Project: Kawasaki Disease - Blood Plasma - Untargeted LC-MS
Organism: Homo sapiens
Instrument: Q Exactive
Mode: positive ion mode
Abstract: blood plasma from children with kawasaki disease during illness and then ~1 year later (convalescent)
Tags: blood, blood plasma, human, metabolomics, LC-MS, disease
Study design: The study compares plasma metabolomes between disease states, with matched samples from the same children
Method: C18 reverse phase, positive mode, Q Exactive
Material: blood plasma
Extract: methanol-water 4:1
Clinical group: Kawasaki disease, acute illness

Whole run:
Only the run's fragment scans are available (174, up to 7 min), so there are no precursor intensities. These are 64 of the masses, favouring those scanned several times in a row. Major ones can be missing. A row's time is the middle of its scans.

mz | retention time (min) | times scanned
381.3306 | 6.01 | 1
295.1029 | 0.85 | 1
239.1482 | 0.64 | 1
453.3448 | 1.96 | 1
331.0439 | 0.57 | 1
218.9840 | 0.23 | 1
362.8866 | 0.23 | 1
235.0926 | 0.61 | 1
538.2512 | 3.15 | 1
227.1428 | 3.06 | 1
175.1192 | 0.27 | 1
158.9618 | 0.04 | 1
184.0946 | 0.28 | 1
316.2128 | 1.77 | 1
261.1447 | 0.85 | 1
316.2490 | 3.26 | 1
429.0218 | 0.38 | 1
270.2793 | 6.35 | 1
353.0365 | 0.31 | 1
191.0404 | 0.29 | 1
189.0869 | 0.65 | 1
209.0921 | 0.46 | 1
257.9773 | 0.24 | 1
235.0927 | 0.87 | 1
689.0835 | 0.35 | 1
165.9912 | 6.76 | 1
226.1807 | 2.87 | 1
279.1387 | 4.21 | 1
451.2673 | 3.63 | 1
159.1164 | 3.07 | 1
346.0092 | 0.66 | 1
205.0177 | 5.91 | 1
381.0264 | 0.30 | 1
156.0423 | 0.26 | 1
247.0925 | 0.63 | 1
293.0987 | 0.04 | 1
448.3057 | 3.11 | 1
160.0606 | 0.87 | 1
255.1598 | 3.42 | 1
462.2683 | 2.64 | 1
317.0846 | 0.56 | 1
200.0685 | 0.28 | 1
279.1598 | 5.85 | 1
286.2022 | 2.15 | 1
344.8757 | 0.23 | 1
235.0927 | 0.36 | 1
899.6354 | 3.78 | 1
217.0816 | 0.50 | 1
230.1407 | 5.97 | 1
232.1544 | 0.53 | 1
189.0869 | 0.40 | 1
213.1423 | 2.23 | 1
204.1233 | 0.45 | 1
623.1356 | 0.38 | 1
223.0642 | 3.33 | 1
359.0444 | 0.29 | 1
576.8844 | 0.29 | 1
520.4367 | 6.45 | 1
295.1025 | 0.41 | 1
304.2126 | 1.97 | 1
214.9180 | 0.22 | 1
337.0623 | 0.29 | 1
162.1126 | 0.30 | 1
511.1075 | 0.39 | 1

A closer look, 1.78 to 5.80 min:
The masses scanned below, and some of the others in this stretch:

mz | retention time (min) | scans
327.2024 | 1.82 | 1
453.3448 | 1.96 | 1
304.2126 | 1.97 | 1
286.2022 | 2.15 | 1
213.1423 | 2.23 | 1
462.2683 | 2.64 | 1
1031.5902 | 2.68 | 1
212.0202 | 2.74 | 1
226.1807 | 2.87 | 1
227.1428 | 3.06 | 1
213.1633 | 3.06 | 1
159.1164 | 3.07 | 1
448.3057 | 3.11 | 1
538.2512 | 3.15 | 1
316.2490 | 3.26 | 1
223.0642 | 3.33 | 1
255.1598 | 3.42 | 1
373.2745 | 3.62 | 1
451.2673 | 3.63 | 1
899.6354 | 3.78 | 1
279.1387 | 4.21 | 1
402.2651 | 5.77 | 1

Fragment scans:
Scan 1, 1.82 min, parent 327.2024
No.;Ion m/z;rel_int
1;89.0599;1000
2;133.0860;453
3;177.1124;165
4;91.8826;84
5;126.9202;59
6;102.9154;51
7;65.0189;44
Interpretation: [M+H]+ of C14H30O8: heptaethylene glycol, OCCOCCOCCOCCOCCOCCOCCO.
Candidates for C14H30O8 [M+H]+, with the chance of each: heptaethylene glycol, OCCOCCOCCOCCOCCOCCOCCO 96%; none of these 4%
Fragment ions: m/z 177.1124 C8H17O4+ from *CCOCCOCCOCCO; m/z 133.0860 C6H13O3+ from *CCOCCOCCO; m/z 89.0599 C4H9O2+ from *CCOCCO

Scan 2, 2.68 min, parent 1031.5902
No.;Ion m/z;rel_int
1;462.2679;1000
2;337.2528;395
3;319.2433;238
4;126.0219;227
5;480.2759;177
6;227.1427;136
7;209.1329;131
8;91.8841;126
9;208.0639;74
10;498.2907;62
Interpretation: Composition C52H91N2O14S2+; not identified further.
Fragment ions: m/z 227.1427 C16H19O+; m/z 208.0639 C7H14NO4S+; m/z 126.0219 C2H8NO3S+

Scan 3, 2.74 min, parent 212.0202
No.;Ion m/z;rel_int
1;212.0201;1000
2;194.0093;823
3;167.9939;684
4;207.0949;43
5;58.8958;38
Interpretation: Likely formula C9H9NOS2 ([M+H]+, ion C9H10NOS2+).
Candidates for C9H9NOS2 [M+H]+, with the chance of each: 2-(1,3-benzothiazol-2-ylsulfanyl)ethanol, OCCSc1nc2ccccc2s1 43%; 3-(2-hydroxyethyl)-1,3-benzothiazole-2-thione, OCCn1c(=S)sc2ccccc21 4%; none of these 53%
Fragment ions: m/z 212.0201 precursor; m/z 194.0093 C9H8NS2+ (H2O lost); m/z 167.9939 C7H6NS2+ (C2H4O lost)

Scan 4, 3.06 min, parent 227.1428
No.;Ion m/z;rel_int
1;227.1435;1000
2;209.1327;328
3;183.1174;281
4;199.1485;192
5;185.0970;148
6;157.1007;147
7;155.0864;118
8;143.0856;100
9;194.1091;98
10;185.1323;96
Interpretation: Composition C16H19O+; not identified further.
Fragment ions: m/z 227.1435 precursor; m/z 209.1327 C16H17+ (H2O lost); m/z 199.1485 C15H19+ (CO lost); m/z 194.1091 C15H14+•; m/z 185.1323 C14H17+ (C2H2O lost); m/z 185.0970 C13H13O+ (C3H6 lost); m/z 183.1174 C14H15+ (C2H4O lost); m/z 157.1007 C12H13+ (C4H6O lost); m/z 155.0864 C12H11+ (C4H8O lost); m/z 143.0856 C11H11+ (C5H8O lost)

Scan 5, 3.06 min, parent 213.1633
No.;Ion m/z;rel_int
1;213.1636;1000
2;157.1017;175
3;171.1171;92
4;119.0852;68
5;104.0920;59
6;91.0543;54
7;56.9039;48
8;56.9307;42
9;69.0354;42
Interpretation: Composition C16H21+; not identified further.
Fragment ions: m/z 213.1636 precursor; m/z 171.1171 C13H15+ (C3H6 lost); m/z 157.1017 C12H13+ (C4H8 lost); m/z 119.0852 C9H11+ (C7H10 lost); m/z 91.0543 C7H7+

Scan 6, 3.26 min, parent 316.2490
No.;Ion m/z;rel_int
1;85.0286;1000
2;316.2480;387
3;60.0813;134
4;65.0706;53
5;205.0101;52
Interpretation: Composition C17H34NO4+; not identified further. Class: Fatty Acyls.
Fragment ions: m/z 316.2480 precursor; m/z 85.0286 C4H5O2+; m/z 60.0813 C3H10N+

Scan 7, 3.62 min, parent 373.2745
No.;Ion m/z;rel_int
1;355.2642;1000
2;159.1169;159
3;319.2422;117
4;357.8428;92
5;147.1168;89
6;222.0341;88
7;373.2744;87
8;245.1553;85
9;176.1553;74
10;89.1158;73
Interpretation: Composition C24H37O3+; not identified further.
Fragment ions: m/z 373.2744 precursor; m/z 355.2642 C24H35O2+ (H2O lost); m/z 319.2422 C24H31+ (3 H2O lost); m/z 245.1553 C16H21O2+; m/z 159.1169 C12H15+; m/z 147.1168 C11H15+

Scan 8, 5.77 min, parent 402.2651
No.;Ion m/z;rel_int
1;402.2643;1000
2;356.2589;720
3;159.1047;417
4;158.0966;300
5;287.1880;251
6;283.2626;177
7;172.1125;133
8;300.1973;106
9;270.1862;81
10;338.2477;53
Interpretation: Likely formula C24H35NO4 ([M+H]+, ion C24H36NO4+).
Fragment ions: m/z 402.2643 precursor; m/z 356.2589 C23H34NO2+ (CH2O2 lost); m/z 338.2477 C23H32NO+ (CH2O2 + H2O lost); m/z 300.1973 C19H26NO2+; m/z 287.1880 C18H25NO2+•; m/z 270.1862 C18H24NO+; m/z 172.1125 C12H14N+; m/z 159.1047 C11H13N+•; m/z 158.0966 C11H12N+

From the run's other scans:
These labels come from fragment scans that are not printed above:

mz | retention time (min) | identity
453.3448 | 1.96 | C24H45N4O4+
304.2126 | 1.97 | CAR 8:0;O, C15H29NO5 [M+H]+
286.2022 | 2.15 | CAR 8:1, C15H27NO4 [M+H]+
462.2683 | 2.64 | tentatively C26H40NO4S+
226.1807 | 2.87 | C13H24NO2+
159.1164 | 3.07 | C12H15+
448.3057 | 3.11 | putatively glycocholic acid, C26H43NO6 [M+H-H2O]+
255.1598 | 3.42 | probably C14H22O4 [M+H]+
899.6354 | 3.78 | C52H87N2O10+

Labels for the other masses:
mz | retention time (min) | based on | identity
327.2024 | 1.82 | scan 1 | heptaethylene glycol, C14H30O8 [M+H]+, usually a lab contaminant
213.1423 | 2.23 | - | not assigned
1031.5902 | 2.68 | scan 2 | C52H91N2O14S2+
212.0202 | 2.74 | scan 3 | probably C9H9NOS2 [M+H]+
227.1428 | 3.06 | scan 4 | C16H19O+
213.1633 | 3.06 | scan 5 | C16H21+
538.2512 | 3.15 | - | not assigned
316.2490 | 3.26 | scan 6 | C17H34NO4+
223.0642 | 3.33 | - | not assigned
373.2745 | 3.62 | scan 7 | C24H37O3+
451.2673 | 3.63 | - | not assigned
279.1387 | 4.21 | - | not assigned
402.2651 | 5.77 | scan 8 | probably C24H35NO4 [M+H]+